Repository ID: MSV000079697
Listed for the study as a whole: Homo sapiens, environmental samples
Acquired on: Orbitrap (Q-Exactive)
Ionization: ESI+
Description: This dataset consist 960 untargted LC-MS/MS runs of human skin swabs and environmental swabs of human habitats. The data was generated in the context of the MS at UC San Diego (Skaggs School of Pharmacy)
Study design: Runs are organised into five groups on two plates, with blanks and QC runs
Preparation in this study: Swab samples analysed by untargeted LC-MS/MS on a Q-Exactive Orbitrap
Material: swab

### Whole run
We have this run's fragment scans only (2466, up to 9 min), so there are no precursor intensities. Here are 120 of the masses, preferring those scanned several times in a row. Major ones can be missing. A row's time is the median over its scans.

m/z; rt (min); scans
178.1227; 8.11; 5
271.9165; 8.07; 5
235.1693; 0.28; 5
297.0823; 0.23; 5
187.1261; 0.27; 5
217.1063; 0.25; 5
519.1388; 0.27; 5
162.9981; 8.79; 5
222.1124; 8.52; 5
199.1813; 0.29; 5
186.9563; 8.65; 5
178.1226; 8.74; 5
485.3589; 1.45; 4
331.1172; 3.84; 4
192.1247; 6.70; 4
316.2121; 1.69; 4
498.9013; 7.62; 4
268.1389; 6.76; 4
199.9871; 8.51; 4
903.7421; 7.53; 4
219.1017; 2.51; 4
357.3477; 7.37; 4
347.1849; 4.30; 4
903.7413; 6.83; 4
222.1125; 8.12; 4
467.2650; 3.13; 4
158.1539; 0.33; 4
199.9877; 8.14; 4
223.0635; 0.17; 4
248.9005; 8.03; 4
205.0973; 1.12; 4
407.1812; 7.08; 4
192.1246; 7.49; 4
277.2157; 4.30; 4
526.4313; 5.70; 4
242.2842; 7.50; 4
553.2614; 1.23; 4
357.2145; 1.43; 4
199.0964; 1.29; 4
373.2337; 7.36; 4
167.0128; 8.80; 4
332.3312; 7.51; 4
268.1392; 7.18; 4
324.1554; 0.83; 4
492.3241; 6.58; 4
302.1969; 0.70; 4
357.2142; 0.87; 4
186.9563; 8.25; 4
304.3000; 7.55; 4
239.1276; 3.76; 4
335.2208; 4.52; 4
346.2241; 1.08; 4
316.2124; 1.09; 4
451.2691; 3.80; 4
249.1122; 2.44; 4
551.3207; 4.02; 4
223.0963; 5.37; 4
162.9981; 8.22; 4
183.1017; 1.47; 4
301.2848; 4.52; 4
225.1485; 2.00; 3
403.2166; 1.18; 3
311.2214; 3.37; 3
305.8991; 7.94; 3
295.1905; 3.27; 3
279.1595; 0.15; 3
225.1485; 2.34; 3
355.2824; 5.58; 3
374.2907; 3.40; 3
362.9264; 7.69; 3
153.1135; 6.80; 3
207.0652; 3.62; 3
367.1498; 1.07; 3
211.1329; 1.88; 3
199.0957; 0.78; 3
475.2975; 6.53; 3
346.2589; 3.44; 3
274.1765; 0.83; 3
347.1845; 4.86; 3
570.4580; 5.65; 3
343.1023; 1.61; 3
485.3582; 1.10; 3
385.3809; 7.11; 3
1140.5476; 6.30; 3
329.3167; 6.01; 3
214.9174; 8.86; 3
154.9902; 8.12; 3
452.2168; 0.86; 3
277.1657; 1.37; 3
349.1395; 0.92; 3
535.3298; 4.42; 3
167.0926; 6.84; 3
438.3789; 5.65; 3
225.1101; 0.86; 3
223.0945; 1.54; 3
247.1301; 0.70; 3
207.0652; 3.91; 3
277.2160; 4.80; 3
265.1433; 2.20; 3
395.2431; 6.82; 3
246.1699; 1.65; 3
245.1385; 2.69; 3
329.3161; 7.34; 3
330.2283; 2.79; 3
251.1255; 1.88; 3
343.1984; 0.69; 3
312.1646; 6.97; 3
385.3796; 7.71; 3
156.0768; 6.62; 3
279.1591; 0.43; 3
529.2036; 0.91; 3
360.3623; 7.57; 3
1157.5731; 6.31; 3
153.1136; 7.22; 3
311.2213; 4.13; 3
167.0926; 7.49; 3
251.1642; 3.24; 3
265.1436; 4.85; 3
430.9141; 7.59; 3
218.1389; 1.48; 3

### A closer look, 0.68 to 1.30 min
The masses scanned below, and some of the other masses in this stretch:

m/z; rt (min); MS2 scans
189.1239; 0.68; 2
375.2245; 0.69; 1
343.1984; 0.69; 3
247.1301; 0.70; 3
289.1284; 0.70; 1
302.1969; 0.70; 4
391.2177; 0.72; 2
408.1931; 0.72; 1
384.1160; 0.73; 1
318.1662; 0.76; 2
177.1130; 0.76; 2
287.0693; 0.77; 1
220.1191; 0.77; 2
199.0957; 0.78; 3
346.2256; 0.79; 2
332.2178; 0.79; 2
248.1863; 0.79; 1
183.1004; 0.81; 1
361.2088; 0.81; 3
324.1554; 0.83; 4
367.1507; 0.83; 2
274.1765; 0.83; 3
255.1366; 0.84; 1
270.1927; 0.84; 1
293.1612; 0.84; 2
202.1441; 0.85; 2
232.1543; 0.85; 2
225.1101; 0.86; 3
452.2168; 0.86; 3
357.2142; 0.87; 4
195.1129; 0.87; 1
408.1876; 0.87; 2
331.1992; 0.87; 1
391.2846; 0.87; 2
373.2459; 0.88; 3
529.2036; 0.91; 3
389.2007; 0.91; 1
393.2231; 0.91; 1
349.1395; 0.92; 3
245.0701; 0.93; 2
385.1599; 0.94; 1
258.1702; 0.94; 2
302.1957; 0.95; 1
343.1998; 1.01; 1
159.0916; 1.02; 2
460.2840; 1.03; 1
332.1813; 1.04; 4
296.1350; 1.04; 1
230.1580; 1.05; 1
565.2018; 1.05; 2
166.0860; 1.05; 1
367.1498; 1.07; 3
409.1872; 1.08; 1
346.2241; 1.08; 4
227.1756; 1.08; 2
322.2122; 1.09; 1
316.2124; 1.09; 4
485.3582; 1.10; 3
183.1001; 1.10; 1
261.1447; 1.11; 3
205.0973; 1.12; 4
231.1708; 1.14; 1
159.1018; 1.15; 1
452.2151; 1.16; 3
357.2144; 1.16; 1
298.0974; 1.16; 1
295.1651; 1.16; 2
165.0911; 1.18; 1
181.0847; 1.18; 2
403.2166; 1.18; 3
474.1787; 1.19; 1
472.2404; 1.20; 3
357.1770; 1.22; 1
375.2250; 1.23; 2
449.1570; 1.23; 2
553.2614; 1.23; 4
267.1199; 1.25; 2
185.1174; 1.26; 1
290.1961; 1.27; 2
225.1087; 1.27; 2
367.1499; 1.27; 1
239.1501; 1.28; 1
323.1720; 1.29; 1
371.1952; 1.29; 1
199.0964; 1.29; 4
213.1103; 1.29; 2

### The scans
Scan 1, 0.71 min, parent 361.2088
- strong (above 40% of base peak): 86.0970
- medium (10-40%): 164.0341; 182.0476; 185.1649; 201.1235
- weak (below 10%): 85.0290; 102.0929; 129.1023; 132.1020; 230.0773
Ion C15H29N4O6+, likely [M+H]+ of C15H28N4O6; structure open. A better scan would help confirm this.
Peak assignments:
  230.0773 C8H12N3O5+ loss of C7H17NO
  201.1235 C9H17N2O3+ loss of C6H12N2O3
  185.1649 C10H21N2O+ loss of C5H8N2O5
  182.0476 C11H6N2O+•
  164.0341 C8H6NO3+
  132.1020 C6H14NO2+
  129.1023 C6H13N2O+
  86.0970 C5H12N+
  85.0290 C4H5O2+

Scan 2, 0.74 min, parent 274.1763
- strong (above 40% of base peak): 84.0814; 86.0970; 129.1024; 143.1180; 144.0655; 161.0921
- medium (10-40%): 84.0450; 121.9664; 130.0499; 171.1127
Ion C12H24N3O4+, likely [M+H]+ of C12H23N3O4; structure open.
Peak assignments:
  171.1127 C8H15N2O2+ loss of C4H9NO2
  161.0921 C6H13N2O3+ loss of C6H11NO
  144.0655 C6H10NO3+ loss of C6H14N2O
  143.1180 C7H15N2O+ loss of C5H9NO3
  130.0499 C5H8NO3+ loss of C7H16N2O
  129.1024 C6H13N2O+ loss of C6H11NO3
  86.0970 C5H12N+ loss of C7H12N2O4
  84.0814 C5H10N+ loss of C7H14N2O4
  84.0450 C4H6NO+ loss of C8H18N2O3

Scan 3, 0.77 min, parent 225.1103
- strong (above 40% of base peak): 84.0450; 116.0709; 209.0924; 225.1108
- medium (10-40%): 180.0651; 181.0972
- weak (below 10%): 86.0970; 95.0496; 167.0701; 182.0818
Best ion formula, uncertain: C10H18NaO4+. A better scan would help confirm this. Some main peaks are unassigned, so the spectrum may be mixed.

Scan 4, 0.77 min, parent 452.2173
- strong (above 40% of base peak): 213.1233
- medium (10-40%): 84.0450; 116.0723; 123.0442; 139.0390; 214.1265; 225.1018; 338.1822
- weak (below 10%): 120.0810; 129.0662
By mass alone: 139.0390 C7H7O3+, 129.0662 C5H9N2O2+, 123.0442 C7H7O2+, 120.0810 C8H10N+, 84.0450 C4H6NO+. No confident formula. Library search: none.

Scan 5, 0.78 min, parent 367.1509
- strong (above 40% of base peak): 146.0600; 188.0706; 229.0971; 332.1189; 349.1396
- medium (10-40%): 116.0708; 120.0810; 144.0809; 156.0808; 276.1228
Likely 1-beta-D-Glucopyranosyl-L-tryptophan, NC(Cc1cn(C2OC(CO)C(O)C(O)C2O)c2ccccc12)C(=O)O or a close isomer (C17H22N2O7, [M+H]+).
Peak assignments:
  349.1396 C17H21N2O6+ loss of H2O
  276.1228 C15H18NO4+ loss of C2H5NO3
  229.0971 C13H13N2O2+ loss of C4H10O5
  188.0706 C11H10NO2+ loss of C6H13NO5
  156.0808 C11H10N+
  146.0600 C9H8NO+
  144.0809 C10H10N+
  120.0810 C8H10N+
  116.0708 C5H10NO2+

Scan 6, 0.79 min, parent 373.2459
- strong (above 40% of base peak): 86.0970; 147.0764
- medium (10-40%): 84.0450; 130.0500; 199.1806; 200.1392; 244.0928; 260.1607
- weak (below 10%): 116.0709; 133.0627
Ion C17H33N4O5+, likely [M+H]+ of C17H32N4O5; structure open.
Structure candidates for C17H32N4O5 [M+H]+, most likely first:
  Leu-Leu-Gln, CC(C)CC(N)C(=O)NC(CC(C)C)C(=O)NC(CCC(N)=O)C(=O)O 0.12
  Ile-Ile-Gln, CCC(C)C(N)C(=O)NC(C(=O)NC(CCC(N)=O)C(=O)O)C(C)CC 0.09
  Leu-Ile-Gln, CCC(C)C(NC(=O)C(N)CC(C)C)C(=O)NC(CCC(N)=O)C(=O)O 0.08
  Ile-Leu-Gln, CCC(C)C(N)C(=O)NC(CC(C)C)C(=O)NC(CCC(N)=O)C(=O)O 0.07
  other 0.64
Peak assignments:
  260.1607 C11H22N3O4+ loss of C6H11NO
  244.0928 C9H14N3O5+ loss of C8H19N
  200.1392 C9H18N3O2+ loss of C8H15NO3
  199.1806 C11H23N2O+ loss of C6H10N2O4
  147.0764 C5H11N2O3+
  130.0500 C5H8NO3+
  116.0709 C5H10NO2+
  86.0970 C5H12N+
  84.0450 C4H6NO+

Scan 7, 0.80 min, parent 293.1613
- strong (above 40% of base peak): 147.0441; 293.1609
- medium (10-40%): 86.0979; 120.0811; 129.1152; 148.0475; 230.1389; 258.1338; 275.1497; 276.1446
Ion C14H21N4O3+, likely [M+H]+ of C14H20N4O3; structure open. A better scan would help confirm this.
Structure candidates for C14H20N4O3 [M+H]+, most likely first:
  N=C(N)NCC(O)CCNC(=O)C=Cc1ccc(O)cc1 0.39
  NC(N)=NCCC(O)CNC(=O)C=Cc1ccc(O)cc1 0.03
  other 0.58
Peak assignments:
  293.1609 C14H21N4O3+ (precursor)
  275.1497 C14H19N4O2+ loss of H2O
  147.0441 C9H7O2+ loss of C5H14N4O
  120.0811 C8H10N+ loss of C6H11N3O3

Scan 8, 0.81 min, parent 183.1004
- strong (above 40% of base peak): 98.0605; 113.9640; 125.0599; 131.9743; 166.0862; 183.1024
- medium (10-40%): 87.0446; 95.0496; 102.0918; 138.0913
By mass alone: 138.0913 C8H12NO+, 125.0599 C7H9O2+, 102.0918 C5H12NO+, 95.0496 C6H7O+, 87.0446 C4H7O2+. No confident formula. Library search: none.

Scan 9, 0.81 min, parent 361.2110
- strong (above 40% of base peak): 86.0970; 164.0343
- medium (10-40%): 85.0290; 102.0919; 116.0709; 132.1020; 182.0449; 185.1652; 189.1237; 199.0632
Candidate ion formulas, none certain: C20H29N2O4+, score 0.69. Top candidate: [M+H]+ of C20H28N2O4. Assuming C20H29N2O4+: assigned ions: 189.1237 C8H17N2O3+, 185.1652 C10H21N2O+, 182.0449 C8H8NO4+, 164.0343 C8H6NO3+, 132.1020 C6H14NO2+, 116.0709 C5H10NO2+, 102.0919 C5H12NO+, 86.0970 C5H12N+, 85.0290 C4H5O2+. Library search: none.

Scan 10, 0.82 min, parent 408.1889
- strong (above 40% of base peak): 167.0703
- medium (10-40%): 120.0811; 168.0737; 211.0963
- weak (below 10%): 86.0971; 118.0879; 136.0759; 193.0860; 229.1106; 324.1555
Ion C17H30NO10+, likely [M+NH4]+ of C17H26O10; structure open.
Structure candidates for C17H26O10 [M+NH4]+, most likely first:
  COc1cc(CC(O)CO)cc(OC)c1OC1OC(CO)C(O)C(O)C1O 0.18
  Todatriol glucoside, COc1cc(CC(O)COC2OC(CO)C(O)C(O)C2O)cc(O)c1OC 0.07
  COc1cc(CC(O)COC2OC(CO)C(O)C(O)C2O)cc(OC)c1O 0.04
  COc1cc(CC(CO)OC2OC(CO)C(O)C(O)C2O)cc(OC)c1O (in silico) 0.03
  other 0.68
Peak assignments:
  211.0963 C11H15O4+ loss of C6H15NO6
  193.0860 C11H13O3+
  167.0703 C9H11O3+

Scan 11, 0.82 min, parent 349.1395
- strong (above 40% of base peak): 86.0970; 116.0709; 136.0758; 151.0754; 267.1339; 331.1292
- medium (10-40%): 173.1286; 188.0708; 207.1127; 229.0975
Ion C17H21N2O6+, likely [M+H]+ of C17H20N2O6; structure open.
Peak assignments:
  331.1292 C17H19N2O5+ loss of H2O
  267.1339 C13H19N2O4+ loss of C4H2O2
  229.0975 C13H13N2O2+ loss of C4H8O4
  207.1127 C11H15N2O2+ loss of C6H6O4
  188.0708 C11H10NO2+ loss of C6H11NO4
  151.0754 C9H11O2+ loss of C8H10N2O4
  136.0758 C8H10NO+
  116.0709 C5H10NO2+
  86.0970 C5H12N+

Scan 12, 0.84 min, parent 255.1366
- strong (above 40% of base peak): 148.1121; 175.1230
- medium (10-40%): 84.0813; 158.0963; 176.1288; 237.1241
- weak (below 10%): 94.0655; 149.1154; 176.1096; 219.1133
Tentatively pyrraline, NC(CCCCn1c(C=O)ccc1CO)C(=O)O or a related isomer (C12H18N2O4, [M+H]+).
Structure candidates for C12H18N2O4 [M+H]+, most likely first:
  pyrraline, NC(CCCCn1c(C=O)ccc1CO)C(=O)O 0.35
  other 0.65
Peak assignments:
  237.1241 C12H17N2O3+ loss of H2O
  219.1133 C12H15N2O2+ loss of 2 H2O
  175.1230 C11H15N2+ loss of CH4O4
  158.0963 C11H12N+
  148.1121 C10H14N+ loss of C2H5NO4
  94.0655 C6H8N+ loss of C6H11NO4
  84.0813 C5H10N+ loss of C7H9NO4

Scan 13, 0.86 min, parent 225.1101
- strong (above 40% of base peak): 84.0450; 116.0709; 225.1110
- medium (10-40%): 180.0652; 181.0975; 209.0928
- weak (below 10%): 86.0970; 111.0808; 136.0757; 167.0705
Best ion formula, uncertain: C10H18NaO4+. A better scan would help confirm this. Some main peaks are unassigned, so the spectrum may be mixed.

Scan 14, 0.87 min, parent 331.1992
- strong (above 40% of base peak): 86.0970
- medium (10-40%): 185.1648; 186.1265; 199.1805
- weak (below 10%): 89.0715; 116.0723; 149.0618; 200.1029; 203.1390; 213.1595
Ion C14H27N4O5+, likely [M+H]+ of C14H26N4O5; structure open.
Structure candidates for C14H26N4O5 [M+H]+, most likely first:
  Gln-Ala-Ile, CCC(C)C(NC(=O)C(C)NC(=O)C(N)CCC(N)=O)C(=O)O 0.06
  Gln-Ala-Leu, CC(C)CC(NC(=O)C(C)NC(=O)C(N)CCC(N)=O)C(=O)O 0.05
  other 0.89
Peak assignments:
  213.1595 C11H21N2O2+ loss of C3H6N2O3
  203.1390 C9H19N2O3+ loss of C5H8N2O2
  200.1029 C8H14N3O3+ loss of C6H13NO2
  199.1805 C11H23N2O+ loss of C3H4N2O4
  185.1648 C10H21N2O+ loss of C4H6N2O4
  89.0715 C3H9N2O+
  86.0970 C5H12N+

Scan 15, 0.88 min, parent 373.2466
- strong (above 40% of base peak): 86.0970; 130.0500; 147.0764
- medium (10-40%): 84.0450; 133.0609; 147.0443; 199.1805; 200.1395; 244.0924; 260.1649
Ion C17H33N4O5+, likely [M+H]+ of C17H32N4O5; structure open.
Structure candidates for C17H32N4O5 [M+H]+, most likely first:
  Leu-Leu-Gln, CC(C)CC(N)C(=O)NC(CC(C)C)C(=O)NC(CCC(N)=O)C(=O)O 0.12
  Ile-Ile-Gln, CCC(C)C(N)C(=O)NC(C(=O)NC(CCC(N)=O)C(=O)O)C(C)CC 0.09
  Leu-Ile-Gln, CCC(C)C(NC(=O)C(N)CC(C)C)C(=O)NC(CCC(N)=O)C(=O)O 0.08
  Ile-Leu-Gln, CCC(C)C(N)C(=O)NC(CC(C)C)C(=O)NC(CCC(N)=O)C(=O)O 0.07
  other 0.64
Peak assignments:
  260.1649 C16H22NO2+
  244.0924 C9H14N3O5+ loss of C8H19N
  200.1395 C9H18N3O2+ loss of C8H15NO3
  199.1805 C11H23N2O+ loss of C6H10N2O4
  147.0764 C5H11N2O3+
  147.0443 C9H7O2+
  133.0609 C4H9N2O3+
  130.0500 C5H8NO3+
  86.0970 C5H12N+
  84.0450 C4H6NO+

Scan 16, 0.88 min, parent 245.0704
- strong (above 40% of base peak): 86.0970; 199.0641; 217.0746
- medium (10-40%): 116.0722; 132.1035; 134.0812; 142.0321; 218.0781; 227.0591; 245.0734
Reads as metal adduct ion. A better scan would help confirm this.

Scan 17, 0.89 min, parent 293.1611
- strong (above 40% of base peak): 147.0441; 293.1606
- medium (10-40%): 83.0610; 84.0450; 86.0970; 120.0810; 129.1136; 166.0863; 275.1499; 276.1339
Ion C14H21N4O3+, likely [M+H]+ of C14H20N4O3; structure open. A better scan would help confirm this.
Structure candidates for C14H20N4O3 [M+H]+, most likely first:
  N=C(N)NCC(O)CCNC(=O)C=Cc1ccc(O)cc1 0.39
  NC(N)=NCCC(O)CNC(=O)C=Cc1ccc(O)cc1 0.03
  other 0.58
Peak assignments:
  293.1606 C14H21N4O3+ (precursor)
  276.1339 C14H18N3O3+ loss of NH3
  275.1499 C14H19N4O2+ loss of H2O
  166.0863 C9H12NO2+ loss of C5H9N3O
  147.0441 C9H7O2+ loss of C5H14N4O
  129.1136 C5H13N4+ loss of C9H8O3
  120.0810 C8H10N+ loss of C6H11N3O3
  86.0970 C5H12N+
  84.0450 C4H6NO+
  83.0610 C4H7N2+

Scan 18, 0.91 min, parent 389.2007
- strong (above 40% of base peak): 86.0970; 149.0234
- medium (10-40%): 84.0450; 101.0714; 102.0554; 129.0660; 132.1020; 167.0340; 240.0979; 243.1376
Ion C16H29N4O7+, likely [M+H]+ of C16H28N4O7; structure open.
Peak assignments:
  243.1376 C14H17N3O+•
  240.0979 C10H14N3O4+ loss of C6H15NO3
  167.0340 C8H7O4+
  149.0234 C8H5O3+
  132.1020 C6H14NO2+
  129.0660 C5H9N2O2+
  102.0554 C4H8NO2+
  101.0714 C4H9N2O+
  86.0970 C5H12N+
  84.0450 C4H6NO+

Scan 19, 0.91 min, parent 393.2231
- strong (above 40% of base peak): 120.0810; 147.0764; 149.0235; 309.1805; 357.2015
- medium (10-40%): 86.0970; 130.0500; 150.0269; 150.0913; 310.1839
Mass differences fit 2 H2O to 357.2015. Candidate ion formulas, none certain: C17H33N2O8+, score 0.89. Top candidate: [M+H]+ of C17H32N2O8. Assuming C17H33N2O8+: assigned product ions: 357.2015 C17H29N2O6+, 309.1805 C16H25N2O4+, 150.0913 C9H12NO+, 149.0235 C8H5O3+, 147.0764 C5H11N2O3+, 130.0500 C5H8NO3+, 120.0810 C8H10N+, 86.0970 C5H12N+. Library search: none.

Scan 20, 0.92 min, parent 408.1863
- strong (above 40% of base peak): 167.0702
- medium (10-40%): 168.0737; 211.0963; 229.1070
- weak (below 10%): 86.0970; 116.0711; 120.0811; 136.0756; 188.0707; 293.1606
Ion C17H30NO10+, likely [M+NH4]+ of C17H26O10; structure open.
Structure candidates for C17H26O10 [M+NH4]+, most likely first:
  COc1cc(CC(O)CO)cc(OC)c1OC1OC(CO)C(O)C(O)C1O 0.52
  Todatriol glucoside, COc1cc(CC(O)COC2OC(CO)C(O)C(O)C2O)cc(O)c1OC 0.10
  COc1cc(CC(O)COC2OC(CO)C(O)C(O)C2O)cc(OC)c1O 0.06
  other 0.32
Peak assignments:
  293.1606 C13H25O7+ loss of C4H5NO3
  229.1070 C11H17O5+ loss of C6H13NO5
  211.0963 C11H15O4+ loss of C6H15NO6
  188.0707 C11H10NO2+
  167.0702 C9H11O3+

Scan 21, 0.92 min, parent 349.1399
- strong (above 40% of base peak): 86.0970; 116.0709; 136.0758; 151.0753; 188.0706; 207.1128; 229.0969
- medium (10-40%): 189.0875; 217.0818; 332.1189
Best ion formula, uncertain: C17H21N2O6+.
Peak assignments:
  229.0969 C13H13N2O2+ loss of C4H8O4
  217.0818 C8H13N2O5+ loss of C9H8O
  207.1128 C11H15N2O2+ loss of C6H6O4
  189.0875 C7H13N2O4+ loss of C10H8O2
  188.0706 C11H10NO2+ loss of C6H11NO4
  151.0753 C9H11O2+ loss of C8H10N2O4
  136.0758 C8H10NO+
  116.0709 C5H10NO2+
  86.0970 C5H12N+

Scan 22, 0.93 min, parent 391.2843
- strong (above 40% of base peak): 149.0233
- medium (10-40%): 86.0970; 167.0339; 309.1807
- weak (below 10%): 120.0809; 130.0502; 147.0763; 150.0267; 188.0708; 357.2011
By mass alone: 147.0763 C5H11N2O3+, 130.0502 C5H8NO3+, 120.0809 C8H10N+, 86.0970 C5H12N+. No confident formula. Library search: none.

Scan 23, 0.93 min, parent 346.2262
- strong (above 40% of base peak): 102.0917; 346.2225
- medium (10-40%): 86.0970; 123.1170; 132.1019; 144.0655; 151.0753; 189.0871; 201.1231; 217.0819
By mass alone: 144.0655 C6H10NO3+, 132.1019 C6H14NO2+, 123.1170 C9H15+, 102.0917 C5H12NO+, 86.0970 C5H12N+. Commonly read as 86.0970 (leucine or isoleucine immonium), though other structures fit. No confident formula. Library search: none.

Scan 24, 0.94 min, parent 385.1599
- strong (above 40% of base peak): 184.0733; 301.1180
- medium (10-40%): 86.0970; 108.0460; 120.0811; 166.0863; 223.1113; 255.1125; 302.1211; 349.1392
Mass differences fit 2 H2O to 349.1392. By mass alone: 120.0811 C8H10N+, 86.0970 C5H12N+. Commonly read as 120.0811 (phenylalanine immonium), though other structures fit. No confident formula. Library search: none.

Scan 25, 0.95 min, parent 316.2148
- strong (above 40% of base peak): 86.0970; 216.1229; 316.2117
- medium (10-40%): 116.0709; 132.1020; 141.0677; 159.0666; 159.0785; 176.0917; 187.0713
Ion C16H30NO5+, likely [M+H]+ of C16H29NO5; structure open.
Peak assignments:
  316.2117 C16H30NO5+ (precursor)
  216.1229 C10H18NO4+ loss of C6H12O
  176.0917 C7H14NO4+ loss of C9H16O
  132.1020 C6H14NO2+ loss of C10H16O3
  116.0709 C5H10NO2+
  86.0970 C5H12N+

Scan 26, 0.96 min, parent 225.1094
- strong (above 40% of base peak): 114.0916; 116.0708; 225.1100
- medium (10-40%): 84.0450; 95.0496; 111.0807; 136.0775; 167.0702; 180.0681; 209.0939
By mass alone: 116.0708 C5H10NO2+, 111.0807 C7H11O+. No confident formula. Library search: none.

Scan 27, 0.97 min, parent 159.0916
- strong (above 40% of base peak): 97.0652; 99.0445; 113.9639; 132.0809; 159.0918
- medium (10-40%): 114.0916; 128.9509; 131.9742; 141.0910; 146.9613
Ion C10H11N2+, likely [M+H]+ of C10H10N2; structure open. Some main peaks are unassigned, so the spectrum may be mixed.

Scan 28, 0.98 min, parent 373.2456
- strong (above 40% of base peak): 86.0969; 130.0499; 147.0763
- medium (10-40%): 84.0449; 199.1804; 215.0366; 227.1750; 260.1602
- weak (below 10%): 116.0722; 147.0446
Ion C17H33N4O5+, likely [M+H]+ of C17H32N4O5; structure open.
Structure candidates for C17H32N4O5 [M+H]+, most likely first:
  Leu-Leu-Gln, CC(C)CC(N)C(=O)NC(CC(C)C)C(=O)NC(CCC(N)=O)C(=O)O 0.12
  Ile-Ile-Gln, CCC(C)C(N)C(=O)NC(C(=O)NC(CCC(N)=O)C(=O)O)C(C)CC 0.09
  Leu-Ile-Gln, CCC(C)C(NC(=O)C(N)CC(C)C)C(=O)NC(CCC(N)=O)C(=O)O 0.08
  Ile-Leu-Gln, CCC(C)C(N)C(=O)NC(CC(C)C)C(=O)NC(CCC(N)=O)C(=O)O 0.07
  other 0.64
Peak assignments:
  260.1602 C11H22N3O4+ loss of C6H11NO
  227.1750 C12H23N2O2+ loss of C5H10N2O3
  199.1804 C11H23N2O+ loss of C6H10N2O4
  147.0763 C5H11N2O3+
  147.0446 C9H7O2+
  130.0499 C5H8NO3+
  86.0969 C5H12N+
  84.0449 C4H6NO+

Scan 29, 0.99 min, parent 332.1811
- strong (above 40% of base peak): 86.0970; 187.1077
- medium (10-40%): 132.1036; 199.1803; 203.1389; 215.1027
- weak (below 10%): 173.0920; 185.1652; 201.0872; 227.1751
Ion C14H26N3O6+, likely [M+H]+ of C14H25N3O6; structure open.
Peak assignments:
  227.1751 C12H23N2O2+ loss of C2H3NO4
  215.1027 C9H15N2O4+ loss of C5H11NO2
  203.1389 C9H19N2O3+ loss of C5H7NO3
  201.0872 C8H13N2O4+ loss of C6H13NO2
  199.1803 C11H23N2O+ loss of C3H3NO5
  187.1077 C8H15N2O3+ loss of C6H11NO3
  185.1652 C10H21N2O+ loss of C4H5NO5
  173.0920 C7H13N2O3+ loss of C7H13NO3
  86.0970 C5H12N+

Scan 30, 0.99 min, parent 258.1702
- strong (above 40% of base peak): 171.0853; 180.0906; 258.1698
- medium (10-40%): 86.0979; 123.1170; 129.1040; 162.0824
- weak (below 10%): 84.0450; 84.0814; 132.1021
Best ion formula, uncertain: C13H24NO4+. A better scan would help confirm this. Some main peaks are unassigned, so the spectrum may be mixed.

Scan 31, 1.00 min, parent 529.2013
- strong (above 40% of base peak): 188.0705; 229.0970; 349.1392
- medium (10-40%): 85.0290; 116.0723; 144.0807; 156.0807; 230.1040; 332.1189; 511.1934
Ion C23H33N2O12+, likely [M+H]+ of C23H32N2O12; structure open.
Peak assignments:
  511.1934 C23H31N2O11+ loss of H2O
  349.1392 C17H21N2O6+ loss of C6H12O6
  332.1189 C10H22NO11+ loss of C13H11NO
  229.0970 C13H13N2O2+
  188.0705 C11H10NO2+
  156.0807 C11H10N+
  144.0807 C10H10N+
  85.0290 C4H5O2+

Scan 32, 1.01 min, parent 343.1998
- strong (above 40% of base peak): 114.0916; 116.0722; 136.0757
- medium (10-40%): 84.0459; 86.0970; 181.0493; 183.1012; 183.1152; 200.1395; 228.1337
By mass alone: 136.0757 C8H10NO+, 114.0916 C6H12NO+, 86.0970 C5H12N+. Commonly read as 136.0757 (tyrosine immonium), 86.0970 (leucine or isoleucine immonium), though other structures fit. No confident formula. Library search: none.

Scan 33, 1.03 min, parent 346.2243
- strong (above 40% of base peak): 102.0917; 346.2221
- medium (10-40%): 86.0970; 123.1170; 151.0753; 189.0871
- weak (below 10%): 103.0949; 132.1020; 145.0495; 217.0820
Best ion formula, uncertain: C17H32NO6+. A better scan would help confirm this.
Structure candidates for C17H31NO6 [M+H]+, most likely first:
  CC1(C)CC(O)CC(C)(C)N1CCOC(=O)CCC(=O)OCCO (in silico) 0.10
  COC(=O)CC(OCCN1C(C)(C)CC(O)CC1(C)C)C(=O)OC 0.03
  other 0.87
Peak assignments:
  346.2221 C17H32NO6+ (precursor)
  151.0753 C9H11O2+
  145.0495 C6H9O4+
  132.1020 C6H14NO2+
  123.1170 C9H15+
  102.0917 C5H12NO+
  86.0970 C5H12N+

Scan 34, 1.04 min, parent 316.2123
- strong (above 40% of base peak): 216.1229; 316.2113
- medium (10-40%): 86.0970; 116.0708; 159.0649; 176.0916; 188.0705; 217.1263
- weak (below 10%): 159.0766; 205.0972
Ion C16H30NO5+, likely [M+H]+ of C16H29NO5; structure open. A better scan would help confirm this.
Structure candidates for C16H29NO5 [M+H]+, most likely first:
  COC(=O)CCC(=O)OCCN1C(C)(C)CC(O)CC1(C)C 0.44
  C=C(CC(=O)OC)OOCCN1C(C)(C)CC(O)CC1(C)C 0.05
  COC(=O)CCC(=O)OCCN1C(C)(C)CCC(O)C1(C)C 0.03
  other 0.48
Peak assignments:
  316.2113 C16H30NO5+ (precursor)
  216.1229 C10H18NO4+ loss of C6H12O
  176.0916 C7H14NO4+ loss of C9H16O
  159.0649 C7H11O4+ loss of C9H19NO
  116.0708 C5H10NO2+
  86.0970 C5H12N+

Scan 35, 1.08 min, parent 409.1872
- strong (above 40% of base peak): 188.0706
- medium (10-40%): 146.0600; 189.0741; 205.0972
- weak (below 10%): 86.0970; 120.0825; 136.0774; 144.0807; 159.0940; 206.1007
The ion is C22H25N4O4+.
Peak assignments:
  205.0972 C11H13N2O2+
  188.0706 C11H10NO2+
  146.0600 C9H8NO+

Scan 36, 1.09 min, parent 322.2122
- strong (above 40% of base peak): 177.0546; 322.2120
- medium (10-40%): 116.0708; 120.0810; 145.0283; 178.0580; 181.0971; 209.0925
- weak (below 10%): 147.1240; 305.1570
Ion C17H28N3O3+, likely [M+H]+ of C17H27N3O3; structure open.
Structure candidates for C17H27N3O3 [M+H]+, most likely first:
  COc1cc(C=CC(=O)NCCCCNCCCN)ccc1O 0.26
  COc1cc(C=CC(=O)NCCCNCCCCN)ccc1O (in silico) 0.05
  other 0.69
Peak assignments:
  322.2120 C17H28N3O3+ (precursor)
  209.0925 C10H13N2O3+ loss of C7H15N
  181.0971 C9H13N2O2+ loss of C8H15NO
  177.0546 C10H9O3+ loss of C7H19N3
  145.0283 C9H5O2+
  120.0810 C8H10N+
  116.0708 C5H10NO2+

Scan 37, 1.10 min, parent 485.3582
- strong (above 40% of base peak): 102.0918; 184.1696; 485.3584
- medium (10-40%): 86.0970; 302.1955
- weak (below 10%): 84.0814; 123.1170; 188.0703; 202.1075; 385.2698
[M+H]+ of C26H48N2O6; best candidate, uncertain: CC1(C)CC(OC(=O)CCC(=O)OC2CC(C)(C)N(CCO)C(C)(C)C2)CC(C)(C)N1CCO.
Structure candidates for C26H48N2O6 [M+H]+, most likely first:
  CC1(C)CC(OC(=O)CCC(=O)OC2CC(C)(C)N(CCO)C(C)(C)C2)CC(C)(C)N1CCO 0.68
  CCON1C(C)(C)CC(OC(=O)CCC(=O)OC2CC(C)(C)N(OCC)C(C)(C)C2)CC1(C)C 0.04
  other 0.28
Peak assignments:
  485.3584 C26H49N2O6+ (precursor)
  385.2698 C20H37N2O5+ loss of C6H12O
  302.1955 C15H28NO5+ loss of C11H21NO
  202.1075 C9H16NO4+
  188.0703 C11H10NO2+
  184.1696 C11H22NO+
  123.1170 C9H15+
  102.0918 C5H12NO+
  86.0970 C5H12N+
  84.0814 C5H10N+

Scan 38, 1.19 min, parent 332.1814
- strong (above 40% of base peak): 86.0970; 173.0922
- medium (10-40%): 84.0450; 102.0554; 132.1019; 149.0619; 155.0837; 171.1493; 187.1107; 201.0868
Best ion formula, uncertain: C14H26N3O6+.
Peak assignments:
  201.0868 C8H13N2O4+ loss of C6H13NO2
  187.1107 C11H13N3+•
  173.0922 C7H13N2O3+ loss of C7H13NO3
  171.1493 C9H19N2O+ loss of C5H7NO5
  132.1019 C6H14NO2+
  102.0554 C4H8NO2+
  86.0970 C5H12N+
  84.0450 C4H6NO+

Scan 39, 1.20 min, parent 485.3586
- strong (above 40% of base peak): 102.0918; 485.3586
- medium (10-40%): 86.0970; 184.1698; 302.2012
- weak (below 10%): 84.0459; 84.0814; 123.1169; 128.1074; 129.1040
[M+H]+ of C26H48N2O6; best candidate, uncertain: CC1(C)CC(OC(=O)CCC(=O)OC2CC(C)(C)N(CCO)C(C)(C)C2)CC(C)(C)N1CCO.
Structure candidates for C26H48N2O6 [M+H]+, most likely first:
  CC1(C)CC(OC(=O)CCC(=O)OC2CC(C)(C)N(CCO)C(C)(C)C2)CC(C)(C)N1CCO 0.69
  CCON1C(C)(C)CC(OC(=O)CCC(=O)OC2CC(C)(C)N(OCC)C(C)(C)C2)CC1(C)C 0.04
  other 0.27
Peak assignments:
  485.3586 C26H49N2O6+ (precursor)
  184.1698 C11H22NO+
  128.1074 C7H14NO+
  123.1169 C9H15+
  102.0918 C5H12NO+
  86.0970 C5H12N+
  84.0814 C5H10N+

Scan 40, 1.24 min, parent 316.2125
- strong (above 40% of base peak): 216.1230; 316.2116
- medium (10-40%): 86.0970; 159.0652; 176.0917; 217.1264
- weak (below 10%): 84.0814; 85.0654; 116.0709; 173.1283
[M+H]+ of C16H29NO5; best candidate, uncertain: COC(=O)CCC(=O)OCCN1C(C)(C)CC(O)CC1(C)C.
Structure candidates for C16H29NO5 [M+H]+, most likely first:
  COC(=O)CCC(=O)OCCN1C(C)(C)CC(O)CC1(C)C 0.62
  C=C(CC(=O)OC)OOCCN1C(C)(C)CC(O)CC1(C)C 0.06
  COC(=O)CCC(=O)OCCN1C(C)(C)CCC(O)C1(C)C 0.03
  other 0.29
Peak assignments:
  316.2116 C16H30NO5+ (precursor)
  216.1230 C10H18NO4+ loss of C6H12O
  176.0917 C7H14NO4+ loss of C9H16O
  159.0652 C7H11O4+ loss of C9H19NO
  116.0709 C5H10NO2+
  86.0970 C5H12N+
  85.0654 C5H9O+
  84.0814 C5H10N+

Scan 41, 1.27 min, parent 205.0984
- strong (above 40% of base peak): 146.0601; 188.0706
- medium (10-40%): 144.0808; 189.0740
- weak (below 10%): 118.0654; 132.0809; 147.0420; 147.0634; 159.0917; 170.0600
Likely Tryptophan, NC(Cc1c[nH]c2ccccc12)C(=O)O (C11H12N2O2, [M+H]+).
Structure candidates for C11H12N2O2 [M+H]+, most likely first:
  Tryptophan, NC(Cc1c[nH]c2ccccc12)C(=O)O 0.84
  other 0.16
Peak assignments:
  188.0706 C11H10NO2+ loss of NH3
  159.0917 C10H11N2+ tryptophan immonium
  146.0601 C9H8NO+ loss of C2H5NO
  144.0808 C10H10N+ loss of CH3NO2
  132.0809 C9H10N+ from *Cc1c[nH]c2ccccc12
  118.0654 C8H8N+ from *c1c[nH]c2ccccc12

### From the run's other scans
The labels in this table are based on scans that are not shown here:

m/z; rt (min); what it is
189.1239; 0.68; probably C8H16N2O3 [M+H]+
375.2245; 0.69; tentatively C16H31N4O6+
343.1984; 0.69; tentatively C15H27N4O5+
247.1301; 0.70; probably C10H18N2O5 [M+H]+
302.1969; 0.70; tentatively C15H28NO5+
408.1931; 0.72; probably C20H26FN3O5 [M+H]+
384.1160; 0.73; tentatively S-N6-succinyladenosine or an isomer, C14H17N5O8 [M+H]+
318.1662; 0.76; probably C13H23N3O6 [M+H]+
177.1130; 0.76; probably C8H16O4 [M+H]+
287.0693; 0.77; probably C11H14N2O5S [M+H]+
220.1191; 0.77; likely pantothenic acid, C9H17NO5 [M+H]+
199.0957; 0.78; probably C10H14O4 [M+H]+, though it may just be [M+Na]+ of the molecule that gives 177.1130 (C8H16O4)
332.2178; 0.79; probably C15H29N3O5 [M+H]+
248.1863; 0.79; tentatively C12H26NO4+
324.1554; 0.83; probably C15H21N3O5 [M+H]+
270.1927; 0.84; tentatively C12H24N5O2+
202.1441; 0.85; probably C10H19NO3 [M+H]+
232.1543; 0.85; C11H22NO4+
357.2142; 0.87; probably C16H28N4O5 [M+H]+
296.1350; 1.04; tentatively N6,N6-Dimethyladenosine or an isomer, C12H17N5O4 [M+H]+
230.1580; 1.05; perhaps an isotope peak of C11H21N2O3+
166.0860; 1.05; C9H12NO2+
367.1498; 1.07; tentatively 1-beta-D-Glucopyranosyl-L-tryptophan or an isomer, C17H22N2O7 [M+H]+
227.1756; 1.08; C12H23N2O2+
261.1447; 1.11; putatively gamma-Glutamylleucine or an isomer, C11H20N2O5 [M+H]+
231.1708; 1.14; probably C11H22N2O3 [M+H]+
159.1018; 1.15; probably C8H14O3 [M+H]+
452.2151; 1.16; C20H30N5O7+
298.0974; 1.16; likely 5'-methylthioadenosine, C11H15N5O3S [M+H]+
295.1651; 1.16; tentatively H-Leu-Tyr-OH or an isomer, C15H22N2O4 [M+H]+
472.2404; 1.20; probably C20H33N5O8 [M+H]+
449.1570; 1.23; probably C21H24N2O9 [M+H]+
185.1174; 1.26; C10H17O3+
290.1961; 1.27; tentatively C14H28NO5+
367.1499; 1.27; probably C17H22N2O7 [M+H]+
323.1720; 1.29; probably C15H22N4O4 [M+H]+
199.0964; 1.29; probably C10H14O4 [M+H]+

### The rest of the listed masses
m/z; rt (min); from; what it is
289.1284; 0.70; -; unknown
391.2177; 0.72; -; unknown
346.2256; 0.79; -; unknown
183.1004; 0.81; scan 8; unknown
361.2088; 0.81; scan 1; probably C15H28N4O6 [M+H]+
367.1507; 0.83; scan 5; likely 1-beta-D-Glucopyranosyl-L-tryptophan or an isomer, C17H22N2O7 [M+H]+
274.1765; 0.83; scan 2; probably C12H23N3O4 [M+H]+
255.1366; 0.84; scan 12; tentatively pyrraline or an isomer, C12H18N2O4 [M+H]+
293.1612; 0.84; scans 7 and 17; probably C14H20N4O3 [M+H]+
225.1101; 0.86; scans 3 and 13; tentatively C10H18NaO4+ (the spectrum may be mixed)
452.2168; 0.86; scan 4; unknown
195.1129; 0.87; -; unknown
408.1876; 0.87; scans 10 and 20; probably C17H26O10 [M+NH4]+
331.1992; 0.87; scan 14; probably C14H26N4O5 [M+H]+
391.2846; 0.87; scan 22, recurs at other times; unknown (perhaps background, or a peak's tail)
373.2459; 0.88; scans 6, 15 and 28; probably C17H32N4O5 [M+H]+
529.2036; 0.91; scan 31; probably C23H32N2O12 [M+H]+
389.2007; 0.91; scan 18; probably C16H28N4O7 [M+H]+
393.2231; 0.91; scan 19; unknown
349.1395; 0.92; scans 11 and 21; probably C17H20N2O6 [M+H]+
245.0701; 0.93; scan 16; probably a metal adduct ion
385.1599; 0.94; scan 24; unknown
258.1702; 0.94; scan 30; tentatively C13H24NO4+ (the spectrum may be mixed)
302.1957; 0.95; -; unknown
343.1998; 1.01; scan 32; unknown
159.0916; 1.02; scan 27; probably C10H10N2 [M+H]+ (the spectrum may be mixed)
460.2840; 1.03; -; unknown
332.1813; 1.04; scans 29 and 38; probably C14H25N3O6 [M+H]+
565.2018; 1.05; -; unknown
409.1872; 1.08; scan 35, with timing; probably [2M+H]+ of the molecule that gives 205.0973 (likely Tryptophan)
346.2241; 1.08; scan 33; tentatively C17H32NO6+
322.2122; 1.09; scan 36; probably C17H27N3O3 [M+H]+
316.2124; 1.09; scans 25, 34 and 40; tentatively COC(=O)CCC(=O)OCCN1C(C)(C)CC(O)CC1(C)C, C16H29NO5 [M+H]+, usually a lab contaminant
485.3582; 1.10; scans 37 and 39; tentatively CC1(C)CC(OC(=O)CCC(=O)OC2CC(C)(C)N(CCO)C(C)(C)C2)CC(C)(C)N1CCO, C26H48N2O6 [M+H]+, usually a lab contaminant
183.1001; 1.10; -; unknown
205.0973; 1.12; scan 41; likely Tryptophan, C11H12N2O2 [M+H]+
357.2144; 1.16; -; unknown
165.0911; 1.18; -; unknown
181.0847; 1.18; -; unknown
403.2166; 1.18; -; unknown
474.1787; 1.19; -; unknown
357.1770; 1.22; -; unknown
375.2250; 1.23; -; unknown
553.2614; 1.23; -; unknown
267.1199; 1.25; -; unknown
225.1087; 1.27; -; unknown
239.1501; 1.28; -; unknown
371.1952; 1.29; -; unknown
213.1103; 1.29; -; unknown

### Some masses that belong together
- At 1.12 min, 2 masses probably come from one molecule, likely Tryptophan (C11H12N2O2): 205.0973 [M+H]+ and 409.1872 [2M+H]+.